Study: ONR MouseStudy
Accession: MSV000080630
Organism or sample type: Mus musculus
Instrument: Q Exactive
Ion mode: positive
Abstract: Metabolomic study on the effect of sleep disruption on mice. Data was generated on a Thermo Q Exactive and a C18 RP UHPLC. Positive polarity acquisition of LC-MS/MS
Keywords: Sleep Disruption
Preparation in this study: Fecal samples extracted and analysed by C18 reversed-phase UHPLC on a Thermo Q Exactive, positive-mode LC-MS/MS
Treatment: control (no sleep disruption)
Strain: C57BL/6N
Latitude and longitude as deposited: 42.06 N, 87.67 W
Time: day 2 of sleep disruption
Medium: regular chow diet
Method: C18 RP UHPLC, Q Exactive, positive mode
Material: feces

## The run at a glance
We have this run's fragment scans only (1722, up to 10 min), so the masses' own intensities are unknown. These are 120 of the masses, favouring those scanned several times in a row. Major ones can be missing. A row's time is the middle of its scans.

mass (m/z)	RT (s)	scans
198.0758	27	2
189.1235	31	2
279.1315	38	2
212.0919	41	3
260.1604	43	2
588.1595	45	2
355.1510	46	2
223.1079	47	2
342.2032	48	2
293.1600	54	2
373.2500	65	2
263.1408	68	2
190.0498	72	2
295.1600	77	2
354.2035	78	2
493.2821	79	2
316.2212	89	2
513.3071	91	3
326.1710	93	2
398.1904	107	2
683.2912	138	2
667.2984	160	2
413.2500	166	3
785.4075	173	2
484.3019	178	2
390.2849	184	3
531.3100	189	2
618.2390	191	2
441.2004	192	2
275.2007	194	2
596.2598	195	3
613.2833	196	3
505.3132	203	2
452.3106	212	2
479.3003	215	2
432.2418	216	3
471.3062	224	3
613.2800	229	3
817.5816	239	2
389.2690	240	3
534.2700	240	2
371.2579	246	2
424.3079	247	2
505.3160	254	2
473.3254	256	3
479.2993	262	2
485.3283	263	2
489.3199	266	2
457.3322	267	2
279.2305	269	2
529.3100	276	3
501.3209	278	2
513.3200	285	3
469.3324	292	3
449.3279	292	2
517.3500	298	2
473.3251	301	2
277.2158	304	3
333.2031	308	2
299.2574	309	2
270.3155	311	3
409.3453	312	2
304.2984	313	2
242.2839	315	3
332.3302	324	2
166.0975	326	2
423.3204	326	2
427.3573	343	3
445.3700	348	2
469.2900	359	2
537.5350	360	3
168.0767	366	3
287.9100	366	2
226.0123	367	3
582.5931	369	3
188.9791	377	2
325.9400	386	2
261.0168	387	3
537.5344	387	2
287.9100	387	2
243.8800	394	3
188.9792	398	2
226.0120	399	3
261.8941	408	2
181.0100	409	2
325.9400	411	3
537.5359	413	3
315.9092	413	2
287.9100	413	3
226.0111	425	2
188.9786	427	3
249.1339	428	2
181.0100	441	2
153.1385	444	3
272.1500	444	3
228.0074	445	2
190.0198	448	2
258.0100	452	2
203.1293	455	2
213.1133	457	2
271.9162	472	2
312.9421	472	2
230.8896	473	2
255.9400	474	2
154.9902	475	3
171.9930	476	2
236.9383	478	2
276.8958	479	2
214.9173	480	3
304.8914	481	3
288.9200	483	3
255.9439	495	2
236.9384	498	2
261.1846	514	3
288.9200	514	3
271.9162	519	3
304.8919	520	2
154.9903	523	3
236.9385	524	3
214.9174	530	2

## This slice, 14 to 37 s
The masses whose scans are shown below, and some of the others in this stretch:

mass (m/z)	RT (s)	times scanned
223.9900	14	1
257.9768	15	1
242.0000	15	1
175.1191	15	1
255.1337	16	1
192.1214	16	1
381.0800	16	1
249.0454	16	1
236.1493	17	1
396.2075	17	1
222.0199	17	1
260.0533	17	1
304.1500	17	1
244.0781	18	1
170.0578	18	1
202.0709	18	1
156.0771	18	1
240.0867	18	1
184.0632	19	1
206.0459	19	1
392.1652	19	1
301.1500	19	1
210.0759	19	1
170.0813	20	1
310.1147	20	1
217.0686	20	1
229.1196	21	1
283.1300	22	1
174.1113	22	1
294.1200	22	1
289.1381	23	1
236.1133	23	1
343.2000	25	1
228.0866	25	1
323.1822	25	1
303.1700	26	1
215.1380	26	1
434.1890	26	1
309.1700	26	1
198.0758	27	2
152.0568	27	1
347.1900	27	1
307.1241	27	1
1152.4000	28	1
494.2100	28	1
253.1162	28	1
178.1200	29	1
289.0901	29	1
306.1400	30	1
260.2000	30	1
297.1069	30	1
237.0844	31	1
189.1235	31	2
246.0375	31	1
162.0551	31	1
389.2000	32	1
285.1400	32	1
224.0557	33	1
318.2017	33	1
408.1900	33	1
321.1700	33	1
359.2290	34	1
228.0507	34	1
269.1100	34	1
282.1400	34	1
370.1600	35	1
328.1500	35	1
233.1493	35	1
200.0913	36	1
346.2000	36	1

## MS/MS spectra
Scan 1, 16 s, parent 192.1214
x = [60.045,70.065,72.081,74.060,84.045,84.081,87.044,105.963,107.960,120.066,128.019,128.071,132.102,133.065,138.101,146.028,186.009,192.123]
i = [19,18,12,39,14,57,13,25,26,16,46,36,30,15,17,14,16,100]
Likely formula C8H17NO4 ([M+H]+, ion C8H18NO4+). (p = 0.80).
Assigned peaks: 192.123 C8H18NO4+ (precursor) | 132.102 C6H14NO2+ (loss of C2H4O2) | 128.071 C6H10NO2+ | 120.066 C4H10NO3+ (loss of C4H8O) | 87.044 C4H7O2+ (loss of C4H11NO2) | 84.081 C5H10N+ (loss of C3H8O4) | 84.045 C4H6NO+ | 74.060 C3H8NO+ (loss of C5H10O3) | 72.081 C4H10N+ (loss of C4H8O4) | 70.065 C4H8N+ (loss of C4H10O4) | 60.045 C2H6NO+ (loss of C6H12O3)

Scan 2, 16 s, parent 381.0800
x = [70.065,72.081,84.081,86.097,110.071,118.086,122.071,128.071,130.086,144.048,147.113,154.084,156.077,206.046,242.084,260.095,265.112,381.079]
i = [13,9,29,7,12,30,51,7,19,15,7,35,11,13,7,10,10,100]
Low-mass fragments fit 118.086 C5H12NO2+, 86.097 C5H12N+, 84.081 C5H10N+, 72.081 C4H10N+, 70.065 C4H8N+.

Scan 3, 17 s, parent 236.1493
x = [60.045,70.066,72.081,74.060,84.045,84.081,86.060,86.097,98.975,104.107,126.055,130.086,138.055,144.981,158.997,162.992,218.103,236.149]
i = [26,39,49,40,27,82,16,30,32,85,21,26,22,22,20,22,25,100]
Tentative composition C10H22NO5+. (p = 0.53).
Assigned peaks: 236.149 C10H22NO5+ (precursor) | 138.055 C7H8NO2+ | 130.086 C6H12NO2+ (loss of C4H10O3) | 126.055 C6H8NO2+ | 104.107 C5H14NO+ (loss of C5H8O4) | 86.097 C5H12N+ (loss of C5H10O5) | 86.060 C4H8NO+ (loss of C6H14O4) | 84.081 C5H10N+ (loss of C5H12O5) | 84.045 C4H6NO+ | 74.060 C3H8NO+ (loss of C7H14O4) | 72.081 C4H10N+ (loss of C6H12O5) | 70.066 C4H8N+ (loss of C6H14O5) | 60.045 C2H6NO+ (loss of C8H16O4)
Possible structures for C10H22NO5 [M]+ (probability): C[N+](C)(C)CCOC1OC(CO)C(O)C1O (in silico) 6% | C[N+](C)(C)CCOC1OCC(O)C(O)C1O (in silico) 4% | none of these 90%

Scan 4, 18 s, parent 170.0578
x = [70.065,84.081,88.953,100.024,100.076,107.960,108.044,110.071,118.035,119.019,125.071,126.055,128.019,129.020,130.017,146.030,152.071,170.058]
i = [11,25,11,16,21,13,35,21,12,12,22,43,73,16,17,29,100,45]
Tentative composition C4H13NO4P+. This spectrum alone may not be enough to confirm it. Some main peaks are unassigned, so the spectrum may be mixed.

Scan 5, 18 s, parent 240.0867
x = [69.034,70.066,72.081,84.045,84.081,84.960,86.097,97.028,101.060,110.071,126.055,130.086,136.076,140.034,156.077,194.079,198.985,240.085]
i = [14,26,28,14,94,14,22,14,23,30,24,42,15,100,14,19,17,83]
Likely formula C11H13NO5 ([M+H]+, ion C11H14NO5+). (p = 0.82).
Assigned peaks: 240.085 C11H14NO5+ (precursor) | 140.034 C6H6NO3+ (loss of C5H8O2) | 136.076 C8H10NO+ (loss of C3H4O4) | 126.055 C6H8NO2+ (loss of C5H6O3) | 101.060 C5H9O2+ (loss of C6H5NO3) | 97.028 C5H5O2+ (loss of C6H9NO3) | 84.081 C5H10N+ (loss of C6H4O5) | 84.045 C4H6NO+ (loss of C7H8O4) | 72.081 C4H10N+ (loss of C7H4O5) | 70.066 C4H8N+ (loss of C7H6O5) | 69.034 C4H5O+ (loss of C7H9NO4)

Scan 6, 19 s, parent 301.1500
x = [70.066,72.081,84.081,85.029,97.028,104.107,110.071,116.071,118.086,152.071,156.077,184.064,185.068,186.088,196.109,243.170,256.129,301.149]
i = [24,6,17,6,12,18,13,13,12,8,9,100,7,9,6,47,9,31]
Tentative composition C12H21N4O5+. (p = 0.69).
Assigned peaks: 301.149 C12H21N4O5+ (precursor) | 256.129 C11H18N3O4+ (loss of CH3NO) | 196.109 C9H14N3O2+ (loss of C3H7NO3) | 186.088 C7H12N3O3+ (loss of C5H9NO2) | 184.064 C11H8N2O+• | 156.077 C6H10N3O2+ (loss of C6H11NO3) | 152.071 C8H10NO2+ (loss of C4H11N3O3) | 118.086 C5H12NO2+ (loss of C7H9N3O3) | 116.071 C5H10NO2+ (loss of C7H11N3O3) | 110.071 C5H8N3+ (loss of C7H13NO5) | 104.107 C5H14NO+ (loss of C7H7N3O4) | 97.028 C5H5O2+ | 85.029 C4H5O2+ | 84.081 C5H10N+ | 72.081 C4H10N+ | 70.066 C4H8N+

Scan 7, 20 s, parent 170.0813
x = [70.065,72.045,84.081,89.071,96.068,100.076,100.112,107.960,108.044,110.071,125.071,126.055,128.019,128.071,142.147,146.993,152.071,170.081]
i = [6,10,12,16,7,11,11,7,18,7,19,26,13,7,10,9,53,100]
Likely formula C8H11NO3 ([M+H]+, ion C8H12NO3+). (p = 0.90).
Assigned peaks: 170.081 C8H12NO3+ (precursor) | 152.071 C8H10NO2+ (loss of H2O) | 128.071 C6H10NO2+ (loss of C2H2O) | 126.055 C6H8NO2+ (loss of C2H4O) | 108.044 C6H6NO+ (loss of C2H6O2) | 100.076 C5H10NO+ (loss of C3H2O2) | 84.081 C5H10N+ (loss of C3H2O3) | 72.045 C3H6NO+ (loss of C5H6O2) | 70.065 C4H8N+ (loss of C4H4O3)
Possible structures for C8H11NO3 [M+H]+ (probability): pyridoxine, Cc1ncc(CO)c(CO)c1O 26% | 1-(2-hydroxyethyl)-2H-pyridine-5-carboxylic acid, O=C(O)C1=CN(CCO)CC=C1 5% | 1-(2,3-dihydro-1,3-oxazol-2-yl)-4-hydroxypent-1-en-3-one, CC(O)C(=O)C=CC1NC=CO1 4% | none of these 65%

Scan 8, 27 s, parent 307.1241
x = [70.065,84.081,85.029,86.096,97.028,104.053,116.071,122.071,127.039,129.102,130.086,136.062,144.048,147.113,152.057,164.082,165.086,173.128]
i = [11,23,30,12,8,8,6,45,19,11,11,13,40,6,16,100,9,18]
Likely formula C14H19N4O2S ([M]+, ion C14H19N4O2S+). (p = 0.90).
Assigned peaks: 164.082 C8H10N3O+ (loss of C6H9NOS) | 147.113 C6H15N2O2+ (loss of C8H4N2S) | 144.048 C6H10NOS+ (loss of C8H9N3O) | 130.086 C6H12NO2+ (loss of C8H7N3S) | 129.102 C6H13N2O+ (loss of C8H6N2OS) | 122.071 C6H8N3+ (loss of C8H11NO2S) | 116.071 C5H10NO2+ (loss of C9H9N3S) | 104.053 C4H10NS+ | 97.028 C5H5O2+ | 86.096 C5H12N+ | 85.029 C4H5O2+ | 84.081 C5H10N+ | 70.065 C4H8N+
Possible structures for C14H19N4O2S [M]+ (probability): CC(=O)Nc1nc(C)ncc1C[n+]1csc(CCO)c1C (in silico) 20% | CC(=O)OCCc1sc[n+](Cc2cnc(C)nc2N)c1C 7% | none of these 73%

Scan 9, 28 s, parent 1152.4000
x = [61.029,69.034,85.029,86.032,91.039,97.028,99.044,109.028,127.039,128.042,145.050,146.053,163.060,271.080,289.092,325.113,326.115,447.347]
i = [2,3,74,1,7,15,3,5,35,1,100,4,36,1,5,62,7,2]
Low-mass fragments fit 91.039 C3H7O3+, 85.029 C4H5O2+.

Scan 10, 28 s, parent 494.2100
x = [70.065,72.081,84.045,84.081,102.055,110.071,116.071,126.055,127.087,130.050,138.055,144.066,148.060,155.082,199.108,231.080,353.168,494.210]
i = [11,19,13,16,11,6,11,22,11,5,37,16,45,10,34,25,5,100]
Low-mass fragments fit 144.066 C6H10NO3+, 130.050 C5H8NO3+, 116.071 C5H10NO2+, 102.055 C4H8NO2+, 84.081 C5H10N+, 84.045 C4H6NO+, 72.081 C4H10N+, 70.065 C4H8N+.

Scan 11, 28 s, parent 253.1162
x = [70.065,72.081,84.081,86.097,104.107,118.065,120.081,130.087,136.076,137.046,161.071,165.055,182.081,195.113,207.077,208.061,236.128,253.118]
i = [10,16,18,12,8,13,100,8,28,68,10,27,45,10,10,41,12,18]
Tentatively H-Phe-Ser-OH, NC(Cc1ccccc1)C(=O)NC(CO)C(=O)O or a related isomer (C12H16N2O4, [M+H]+). (p = 0.52). Class: Carboxylic acids and derivatives.
Assigned peaks: 253.118 C12H17N2O4+ (precursor) | 208.061 C10H10NO4+ (loss of C2H7N) | 207.077 C10H11N2O3+ (loss of C2H6O) | 195.113 C10H15N2O2+ (loss of C2H2O2) | 182.081 C9H12NO3+ (loss of C3H5NO) | 165.055 C9H9O3+ (loss of C3H8N2O) | 161.071 C9H9N2O+ (loss of C3H8O3) | 136.076 C8H10NO+ (loss of C4H7NO3) | 130.087 C6H12NO2+ (loss of C6H5NO2) | 120.081 C8H10N+ (loss of C4H7NO4) | 118.065 C8H8N+ (loss of C4H9NO4) | 86.097 C5H12N+ (loss of C7H5NO4) | 84.081 C5H10N+ (loss of C7H7NO4) | 72.081 C4H10N+ (loss of C8H7NO4) | 70.065 C4H8N+ (loss of C8H9NO4)
Possible structures for C12H16N2O4 [M+H]+ (probability): H-Phe-Ser-OH, NC(Cc1ccccc1)C(=O)NC(CO)C(=O)O 40% | CC(N)C(=O)NC(Cc1ccc(O)cc1)C(=O)O 7% | none of these 53%

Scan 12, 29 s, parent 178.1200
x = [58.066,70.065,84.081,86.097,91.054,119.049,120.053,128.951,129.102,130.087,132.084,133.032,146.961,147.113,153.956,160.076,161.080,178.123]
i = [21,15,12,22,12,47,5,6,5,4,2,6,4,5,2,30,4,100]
Likely formula C11H15NO ([M+H]+, ion C11H16NO+). (p = 0.88).
Assigned peaks: 178.123 C11H16NO+ (precursor) | 119.049 C8H7O+ (loss of C3H9N) | 91.054 C7H7+ (loss of C4H9NO) | 86.097 C5H12N+ (loss of C6H4O) | 84.081 C5H10N+ (loss of C6H6O) | 70.065 C4H8N+ (loss of C7H8O) | 58.066 C3H8N+ (loss of C8H8O)

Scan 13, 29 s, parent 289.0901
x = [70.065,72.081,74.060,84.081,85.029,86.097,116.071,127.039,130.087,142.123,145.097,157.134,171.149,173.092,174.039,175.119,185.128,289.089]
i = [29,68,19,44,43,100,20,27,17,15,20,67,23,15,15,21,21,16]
Losses from the precursor: C6H10O5 to 127.039. Low-mass fragments fit 116.071 C5H10NO2+, 86.097 C5H12N+, 85.029 C4H5O2+, 84.081 C5H10N+, 74.060 C3H8NO+, 72.081 C4H10N+, 70.065 C4H8N+.

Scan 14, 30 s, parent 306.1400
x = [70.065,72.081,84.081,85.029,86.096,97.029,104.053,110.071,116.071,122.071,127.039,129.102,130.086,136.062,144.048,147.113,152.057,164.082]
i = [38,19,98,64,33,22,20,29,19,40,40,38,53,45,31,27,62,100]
Low-mass fragments fit 86.096 C5H12N+, 85.029 C4H5O2+, 84.081 C5H10N+, 72.081 C4H10N+, 70.065 C4H8N+.

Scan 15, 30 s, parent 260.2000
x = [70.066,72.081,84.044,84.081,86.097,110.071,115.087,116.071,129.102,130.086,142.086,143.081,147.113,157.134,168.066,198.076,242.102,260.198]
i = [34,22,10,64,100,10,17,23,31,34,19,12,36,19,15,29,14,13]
Low-mass fragments fit 86.097 C5H12N+, 84.081 C5H10N+, 84.044 C4H6NO+, 72.081 C4H10N+, 70.066 C4H8N+.

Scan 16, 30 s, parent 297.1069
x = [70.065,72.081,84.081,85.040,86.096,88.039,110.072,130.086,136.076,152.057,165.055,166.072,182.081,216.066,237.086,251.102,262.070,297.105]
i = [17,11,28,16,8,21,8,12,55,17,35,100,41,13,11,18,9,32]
Ion formula C13H17N2O6+; adduct and structure open. (p = 1.00). Class: Carboxylic acids and derivatives.
Assigned peaks: 297.105 C13H17N2O6+ (precursor) | 262.070 C13H12NO5+ (loss of H2O + NH3) | 251.102 C12H15N2O4+ (loss of CH2O2) | 237.086 C11H13N2O4+ (loss of C2H4O2) | 216.066 C12H10NO3+ | 182.081 C9H12NO3+ (loss of C4H5NO3) | 165.055 C9H9O3+ (loss of C4H8N2O3) | 152.057 C7H8N2O2+• | 136.076 C8H10NO+ (loss of C5H7NO5) | 130.086 C6H12NO2+ (loss of C7H5NO4) | 88.039 C3H6NO2+ | 86.096 C5H12N+ | 85.040 C3H5N2O+ | 84.081 C5H10N+ | 72.081 C4H10N+ | 70.065 C4H8N+

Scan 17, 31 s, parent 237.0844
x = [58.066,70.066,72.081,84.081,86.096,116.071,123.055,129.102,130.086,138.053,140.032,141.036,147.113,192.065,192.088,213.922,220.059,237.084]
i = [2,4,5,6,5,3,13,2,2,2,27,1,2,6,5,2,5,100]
Tentative composition C9H14N2NaO4+. (p = 0.74).
Assigned peaks: 237.084 C9H14N2NaO4+ (precursor) | 220.059 C9H11NNaO4+ (loss of NH3) | 140.032 C4H7NNaO3+ (loss of C5H7NO) | 138.053 C5H9NNaO2+ (loss of C4H5NO2) | 130.086 C6H12NO2+ (loss of C3H2NNaO2) | 129.102 C6H13N2O+ (loss of C3HNaO3) | 123.055 C6H7N2O+ (loss of C3H7NaO3) | 116.071 C5H10NO2+ (loss of C4H4NNaO2) | 86.096 C5H12N+ (loss of C4H2NNaO4) | 84.081 C5H10N+ (loss of C4H4NNaO4) | 72.081 C4H10N+ (loss of C5H4NNaO4) | 70.066 C4H8N+ (loss of C5H6NNaO4) | 58.066 C3H8N+ (loss of C6H6NNaO4)

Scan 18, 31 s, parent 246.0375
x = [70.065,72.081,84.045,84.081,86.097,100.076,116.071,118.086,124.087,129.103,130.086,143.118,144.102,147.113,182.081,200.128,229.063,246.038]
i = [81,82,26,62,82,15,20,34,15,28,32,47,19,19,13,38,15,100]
Ion formula C10H9NNaO5+; adduct and structure open. Another ion of the same compound would help confirm this. Some main peaks are unassigned, so the spectrum may be mixed.

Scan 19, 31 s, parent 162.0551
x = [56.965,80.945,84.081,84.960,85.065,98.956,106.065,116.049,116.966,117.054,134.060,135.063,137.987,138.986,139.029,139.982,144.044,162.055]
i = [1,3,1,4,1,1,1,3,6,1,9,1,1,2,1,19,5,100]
Likely formula C9H7NO2 ([M+H]+, ion C9H8NO2+).

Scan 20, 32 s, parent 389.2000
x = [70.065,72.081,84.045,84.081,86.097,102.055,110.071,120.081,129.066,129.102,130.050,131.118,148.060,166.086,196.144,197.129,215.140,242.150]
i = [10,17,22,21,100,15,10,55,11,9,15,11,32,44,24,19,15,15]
Tentatively Gln-Leu-Glu, CC(C)CC(NC(=O)C(N)CCC(N)=O)C(=O)NC(CCC(=O)O)C(=O)O or a related isomer (C16H28N4O7, [M+H]+). This scan alone may not settle the call. (p = 0.51).
Assigned peaks: 242.150 C11H20N3O3+ (loss of C5H9NO4) | 215.140 C10H19N2O3+ (loss of C6H10N2O4) | 197.129 C10H17N2O2+ (loss of C6H12N2O5) | 196.144 C10H18N3O+ (loss of C6H11NO6) | 166.086 C9H12NO2+ | 148.060 C5H10NO4+ | 131.118 C6H15N2O+ | 130.050 C5H8NO3+ | 129.102 C6H13N2O+ | 129.066 C5H9N2O2+ | 120.081 C8H10N+ | 110.071 C5H8N3+ | 102.055 C4H8NO2+ | 86.097 C5H12N+ | 84.081 C5H10N+ | 84.045 C4H6NO+ | 72.081 C4H10N+ | 70.065 C4H8N+
Possible structures for C16H28N4O7 [M+H]+ (probability): Gln-Leu-Glu, CC(C)CC(NC(=O)C(N)CCC(N)=O)C(=O)NC(CCC(=O)O)C(=O)O 33% | Gln-Ile-Glu, CCC(C)C(NC(=O)C(N)CCC(N)=O)C(=O)NC(CCC(=O)O)C(=O)O 3% | none of these 64%

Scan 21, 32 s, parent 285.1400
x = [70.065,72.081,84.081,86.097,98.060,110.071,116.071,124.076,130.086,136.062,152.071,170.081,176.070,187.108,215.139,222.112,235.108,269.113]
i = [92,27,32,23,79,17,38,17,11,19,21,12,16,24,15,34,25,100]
Low-mass fragments fit 116.071 C5H10NO2+, 86.097 C5H12N+, 84.081 C5H10N+, 72.081 C4H10N+, 70.065 C4H8N+.

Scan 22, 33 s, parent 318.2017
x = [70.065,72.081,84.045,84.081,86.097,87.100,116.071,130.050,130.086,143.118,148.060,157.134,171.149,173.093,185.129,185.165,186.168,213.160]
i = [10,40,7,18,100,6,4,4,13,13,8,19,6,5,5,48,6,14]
Likely formula C14H27N3O5 ([M+H]+, ion C14H28N3O5+). This scan alone may not settle the call. (p = 0.84).
Assigned peaks: 213.160 C11H21N2O2+ (loss of C3H7NO3) | 185.165 C10H21N2O+ (loss of C4H7NO4) | 185.129 C9H17N2O2+ (loss of C5H11NO3) | 173.093 C7H13N2O3+ (loss of C7H15NO2) | 171.149 C9H19N2O+ (loss of C5H9NO4) | 157.134 C8H17N2O+ (loss of C6H11NO4) | 148.060 C5H10NO4+ (loss of C9H18N2O) | 143.118 C7H15N2O+ (loss of C7H13NO4) | 130.086 C6H12NO2+ (loss of C8H16N2O3) | 130.050 C5H8NO3+ (loss of C9H20N2O2) | 116.071 C5H10NO2+ | 86.097 C5H12N+ | 84.081 C5H10N+ | 84.045 C4H6NO+ | 72.081 C4H10N+ | 70.065 C4H8N+
Possible structures for C14H27N3O5 [M+H]+ (probability): Val-Ile-Ser, CCC(C)C(NC(=O)C(N)C(C)C)C(=O)NC(CO)C(=O)O 11% | Val-Leu-Ser, CC(C)CC(NC(=O)C(N)C(C)C)C(=O)NC(CO)C(=O)O 5% | Ile-Val-Ser, CCC(C)C(N)C(=O)NC(C(=O)NC(CO)C(=O)O)C(C)C 5% | Leu-Val-Ser, CC(C)CC(N)C(=O)NC(C(=O)NC(CO)C(=O)O)C(C)C 3% | none of these 76%

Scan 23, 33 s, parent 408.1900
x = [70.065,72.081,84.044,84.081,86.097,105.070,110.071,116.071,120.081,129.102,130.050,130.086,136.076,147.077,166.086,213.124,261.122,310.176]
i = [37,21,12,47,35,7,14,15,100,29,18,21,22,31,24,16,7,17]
Tentatively Phe-Asn-Gln, NC(=O)CCC(NC(=O)C(CC(N)=O)NC(=O)C(N)Cc1ccccc1)C(=O)O or a related isomer (C18H25N5O6, [M+H]+). This scan alone may not settle the call. (p = 0.58).
Assigned peaks: 310.176 C15H24N3O4+ (loss of C3H2N2O2) | 213.124 C10H17N2O3+ (loss of C8H9N3O3) | 166.086 C9H12NO2+ | 147.077 C5H11N2O3+ | 136.076 C8H10NO+ | 130.086 C6H12NO2+ | 130.050 C5H8NO3+ | 129.102 C6H13N2O+ | 120.081 C8H10N+ | 116.071 C5H10NO2+ | 110.071 C5H8N3+ | 105.070 C8H9+ | 86.097 C5H12N+ | 84.081 C5H10N+ | 84.044 C4H6NO+ | 72.081 C4H10N+ | 70.065 C4H8N+

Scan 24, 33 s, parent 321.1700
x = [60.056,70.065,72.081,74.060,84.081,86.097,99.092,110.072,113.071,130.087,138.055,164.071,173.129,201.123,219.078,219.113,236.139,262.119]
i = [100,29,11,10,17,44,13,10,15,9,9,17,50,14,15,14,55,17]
Low-mass fragments fit 113.071 C5H9N2O+, 99.092 C5H11N2+, 86.097 C5H12N+, 84.081 C5H10N+, 74.060 C3H8NO+, 72.081 C4H10N+, 70.065 C4H8N+.

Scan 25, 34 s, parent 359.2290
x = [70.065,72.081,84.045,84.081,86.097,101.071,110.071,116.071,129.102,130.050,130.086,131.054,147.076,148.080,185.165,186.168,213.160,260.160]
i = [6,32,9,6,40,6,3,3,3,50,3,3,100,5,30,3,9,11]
Likely formula C16H30N4O5 ([M+H]+, ion C16H31N4O5+). (p = 0.99). Class: Polypeptides.
Assigned peaks: 260.160 C11H22N3O4+ (loss of C5H9NO) | 213.160 C11H21N2O2+ (loss of C5H10N2O3) | 185.165 C10H21N2O+ (loss of C6H10N2O4) | 147.076 C5H11N2O3+ | 130.050 C5H8NO3+ | 101.071 C4H9N2O+ | 86.097 C5H12N+ | 84.081 C5H10N+ | 84.045 C4H6NO+ | 72.081 C4H10N+ | 70.065 C4H8N+
Possible structures for C16H30N4O5 [M+H]+ (probability): Val-Leu-Gln, CC(C)CC(NC(=O)C(N)C(C)C)C(=O)NC(CCC(N)=O)C(=O)O 21% | Val-Ile-Gln, CCC(C)C(NC(=O)C(N)C(C)C)C(=O)NC(CCC(N)=O)C(=O)O 12% | none of these 67%

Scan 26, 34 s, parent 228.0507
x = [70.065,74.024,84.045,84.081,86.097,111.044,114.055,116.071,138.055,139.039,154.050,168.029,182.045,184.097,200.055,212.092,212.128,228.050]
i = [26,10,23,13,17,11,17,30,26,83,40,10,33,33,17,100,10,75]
Likely formula C9H9NO6 ([M+H]+, ion C9H10NO6+). (p = 0.77).
Assigned peaks: 228.050 C9H10NO6+ (precursor) | 200.055 C8H10NO5+ (loss of CO) | 182.045 C8H8NO4+ (loss of CH2O2) | 168.029 C7H6NO4+ (loss of C2H4O2) | 154.050 C7H8NO3+ (loss of C2H2O3) | 139.039 C7H7O3+ (loss of C2H3NO3) | 138.055 C7H8NO2+ (loss of C2H2O4) | 114.055 C5H8NO2+ (loss of C4H2O4) | 111.044 C6H7O2+ (loss of C3H3NO4) | 84.045 C4H6NO+ (loss of C5H4O5) | 74.024 C2H4NO2+ (loss of C7H6O4)

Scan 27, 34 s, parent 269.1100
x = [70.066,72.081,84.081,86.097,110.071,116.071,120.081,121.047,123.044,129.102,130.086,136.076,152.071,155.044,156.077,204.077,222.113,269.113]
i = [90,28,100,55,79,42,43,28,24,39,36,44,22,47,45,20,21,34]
Likely formula C10H18N2O5 ([M+Na]+, ion C10H18N2NaO5+). Another ion of the same compound would help confirm this. (p = 0.83).
Assigned peaks: 269.113 C10H18N2NaO5+ (precursor) | 155.044 C6H7N2O3+ | 152.071 C8H10NO2+ | 136.076 C8H10NO+ | 130.086 C6H12NO2+ (loss of C4H6NNaO3) | 129.102 C6H13N2O+ (loss of C4H5NaO4) | 123.044 C7H7O2+ | 120.081 C8H10N+ | 116.071 C5H10NO2+ (loss of C5H8NNaO3) | 86.097 C5H12N+ (loss of C5H6NNaO5) | 84.081 C5H10N+ (loss of C5H8NNaO5) | 72.081 C4H10N+ (loss of C6H8NNaO5) | 70.066 C4H8N+ (loss of C6H10NNaO5)

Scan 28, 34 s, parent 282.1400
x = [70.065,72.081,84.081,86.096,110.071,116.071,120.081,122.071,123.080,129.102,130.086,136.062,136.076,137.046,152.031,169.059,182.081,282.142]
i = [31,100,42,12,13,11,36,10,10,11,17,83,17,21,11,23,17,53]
Likely formula C11H21N3O4 ([M+Na]+, ion C11H21N3NaO4+). This scan alone may not settle the call. (p = 0.74).
Assigned peaks: 282.142 C11H21N3NaO4+ (precursor) | 182.081 C9H12NO3+ | 169.059 C5H10N2NaO3+ (loss of C6H11NO) | 152.031 C5H7NNaO3+ (loss of C6H14N2O) | 136.076 C8H10NO+ | 130.086 C6H12NO2+ (loss of C5H9N2NaO2) | 129.102 C6H13N2O+ (loss of C5H8NNaO3) | 123.080 C8H11O+ (loss of C3H10N3NaO3) | 122.071 C6H8N3+ | 120.081 C8H10N+ | 116.071 C5H10NO2+ (loss of C6H11N2NaO2) | 110.071 C5H8N3+ (loss of C6H13NaO4) | 86.096 C5H12N+ (loss of C6H9N2NaO4) | 84.081 C5H10N+ (loss of C6H11N2NaO4) | 72.081 C4H10N+ | 70.065 C4H8N+

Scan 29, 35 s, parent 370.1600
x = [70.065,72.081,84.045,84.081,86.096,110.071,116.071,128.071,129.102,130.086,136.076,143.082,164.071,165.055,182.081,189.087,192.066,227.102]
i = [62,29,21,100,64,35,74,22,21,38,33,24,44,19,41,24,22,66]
Tentative composition C14H25N3NaO7+. Another ion of the same compound would help confirm this. (p = 0.69).
Assigned peaks: 227.102 C10H15N2O4+ (loss of C4H10NNaO3) | 192.066 C10H10NO3+ | 189.087 C7H13N2O4+ (loss of C7H12NNaO3) | 182.081 C9H12NO3+ (loss of C5H13N2NaO4) | 165.055 C9H9O3+ | 164.071 C9H10NO2+ | 143.082 C6H11N2O2+ | 136.076 C8H10NO+ | 130.086 C6H12NO2+ | 129.102 C6H13N2O+ | 128.071 C6H10NO2+ | 116.071 C5H10NO2+ | 110.071 C5H8N3+ | 86.096 C5H12N+ | 84.081 C5H10N+ | 84.045 C4H6NO+ | 72.081 C4H10N+ | 70.065 C4H8N+

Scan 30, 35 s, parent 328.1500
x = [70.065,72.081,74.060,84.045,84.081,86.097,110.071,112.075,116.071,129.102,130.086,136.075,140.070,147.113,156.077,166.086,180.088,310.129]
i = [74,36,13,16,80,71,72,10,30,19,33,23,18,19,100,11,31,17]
Likely formula C14H21N3O6 ([M+H]+, ion C14H22N3O6+). (p = 0.82).
Assigned peaks: 180.088 C6H14NO5+ (loss of C8H8N2O) | 166.086 C9H12NO2+ (loss of C5H10N2O4) | 156.077 C6H10N3O2+ (loss of C8H12O4) | 147.113 C6H15N2O2+ (loss of C8H7NO4) | 140.070 C7H10NO2+ (loss of C7H12N2O4) | 136.075 C8H10NO+ (loss of C6H12N2O5) | 130.086 C6H12NO2+ (loss of C8H10N2O4) | 129.102 C6H13N2O+ (loss of C8H9NO5) | 116.071 C5H10NO2+ | 110.071 C5H8N3+ | 86.097 C5H12N+ | 84.081 C5H10N+ | 84.045 C4H6NO+ | 74.060 C3H8NO+ | 72.081 C4H10N+ | 70.065 C4H8N+

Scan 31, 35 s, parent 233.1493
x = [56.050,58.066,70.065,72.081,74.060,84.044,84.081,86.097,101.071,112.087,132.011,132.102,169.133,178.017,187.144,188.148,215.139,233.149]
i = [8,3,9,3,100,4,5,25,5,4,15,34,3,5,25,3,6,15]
Likely formula C10H20N2O4 ([M+H]+, ion C10H21N2O4+). (p = 0.96). Class: Carboxylic acids and derivatives.
Assigned peaks: 233.149 C10H21N2O4+ (precursor) | 215.139 C10H19N2O3+ (loss of H2O) | 187.144 C9H19N2O2+ (loss of CH2O2) | 132.102 C6H14NO2+ (loss of C4H7NO2) | 101.071 C4H9N2O+ (loss of C6H12O3) | 86.097 C5H12N+ (loss of C5H9NO4) | 84.081 C5H10N+ (loss of C5H11NO4) | 74.060 C3H8NO+ (loss of C7H13NO3) | 70.065 C4H8N+ (loss of C6H13NO4) | 56.050 C3H6N+ (loss of C7H15NO4)

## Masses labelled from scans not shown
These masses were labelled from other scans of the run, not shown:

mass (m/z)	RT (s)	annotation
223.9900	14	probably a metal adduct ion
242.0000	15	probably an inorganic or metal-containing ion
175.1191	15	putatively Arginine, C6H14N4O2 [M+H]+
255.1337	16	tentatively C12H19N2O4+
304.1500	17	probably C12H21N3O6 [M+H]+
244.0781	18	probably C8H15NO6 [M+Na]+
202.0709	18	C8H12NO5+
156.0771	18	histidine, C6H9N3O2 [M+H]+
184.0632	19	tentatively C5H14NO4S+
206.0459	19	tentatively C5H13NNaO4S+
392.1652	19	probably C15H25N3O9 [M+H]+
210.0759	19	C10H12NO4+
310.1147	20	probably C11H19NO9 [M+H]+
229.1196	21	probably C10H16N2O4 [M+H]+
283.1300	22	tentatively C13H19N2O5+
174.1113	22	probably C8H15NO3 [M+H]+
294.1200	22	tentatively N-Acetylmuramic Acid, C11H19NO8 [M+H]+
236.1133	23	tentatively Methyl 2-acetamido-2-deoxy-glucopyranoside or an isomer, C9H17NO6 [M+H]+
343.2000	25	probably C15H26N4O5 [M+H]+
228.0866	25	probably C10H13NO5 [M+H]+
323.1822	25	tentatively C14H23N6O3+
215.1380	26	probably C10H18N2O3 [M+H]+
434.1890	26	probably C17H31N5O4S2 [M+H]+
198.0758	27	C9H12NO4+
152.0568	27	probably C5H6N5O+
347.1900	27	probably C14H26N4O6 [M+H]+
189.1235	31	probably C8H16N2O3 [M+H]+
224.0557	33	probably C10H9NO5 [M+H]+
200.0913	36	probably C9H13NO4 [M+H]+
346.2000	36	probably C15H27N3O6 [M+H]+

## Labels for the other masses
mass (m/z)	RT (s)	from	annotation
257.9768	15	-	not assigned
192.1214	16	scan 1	probably C8H17NO4 [M+H]+
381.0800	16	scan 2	not assigned
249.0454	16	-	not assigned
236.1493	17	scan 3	tentatively C10H22NO5+
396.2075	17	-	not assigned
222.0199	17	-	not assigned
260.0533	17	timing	probably [M+K]+ of the molecule that gives 244.0781 (C8H15NO6)
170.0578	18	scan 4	tentatively C4H13NO4P+ (the spectrum may be mixed)
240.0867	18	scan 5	probably C11H13NO5 [M+H]+
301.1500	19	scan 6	tentatively C12H21N4O5+
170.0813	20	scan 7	probably C8H11NO3 [M+H]+
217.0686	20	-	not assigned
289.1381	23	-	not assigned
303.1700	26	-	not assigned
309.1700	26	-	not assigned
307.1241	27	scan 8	probably C14H19N4O2S [M]+
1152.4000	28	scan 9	not assigned
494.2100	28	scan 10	not assigned
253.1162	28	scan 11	tentatively H-Phe-Ser-OH or an isomer, C12H16N2O4 [M+H]+
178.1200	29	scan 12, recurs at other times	probably C11H15NO [M+H]+ (perhaps background, or a peak's tail)
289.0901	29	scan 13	not assigned
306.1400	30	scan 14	not assigned
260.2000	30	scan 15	not assigned
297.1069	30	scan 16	C13H17N2O6+
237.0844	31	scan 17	tentatively C9H14N2NaO4+
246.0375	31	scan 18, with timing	probably [M+Na]+ of the molecule that gives 224.0557 (C10H9NO5)
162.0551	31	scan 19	probably C9H7NO2 [M+H]+
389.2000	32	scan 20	tentatively Gln-Leu-Glu or an isomer, C16H28N4O7 [M+H]+
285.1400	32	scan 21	not assigned
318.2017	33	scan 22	probably C14H27N3O5 [M+H]+
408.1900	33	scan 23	tentatively Phe-Asn-Gln or an isomer, C18H25N5O6 [M+H]+
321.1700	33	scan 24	not assigned
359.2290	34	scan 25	probably C16H30N4O5 [M+H]+
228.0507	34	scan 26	probably C9H9NO6 [M+H]+
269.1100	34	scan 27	probably C10H18N2O5 [M+Na]+
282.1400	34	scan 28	probably C11H21N3O4 [M+Na]+
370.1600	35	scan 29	tentatively C14H25N3NaO7+
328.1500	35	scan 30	probably C14H21N3O6 [M+H]+
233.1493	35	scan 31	probably C10H20N2O4 [M+H]+

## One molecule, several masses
- At 18 s, 2 masses probably come from one molecule, C8H15NO6: 244.0781 [M+Na]+ and 260.0533 [M+K]+.
- At 33 s, 2 masses probably come from one molecule, C10H9NO5: 224.0557 [M+H]+ and 246.0375 [M+Na]+.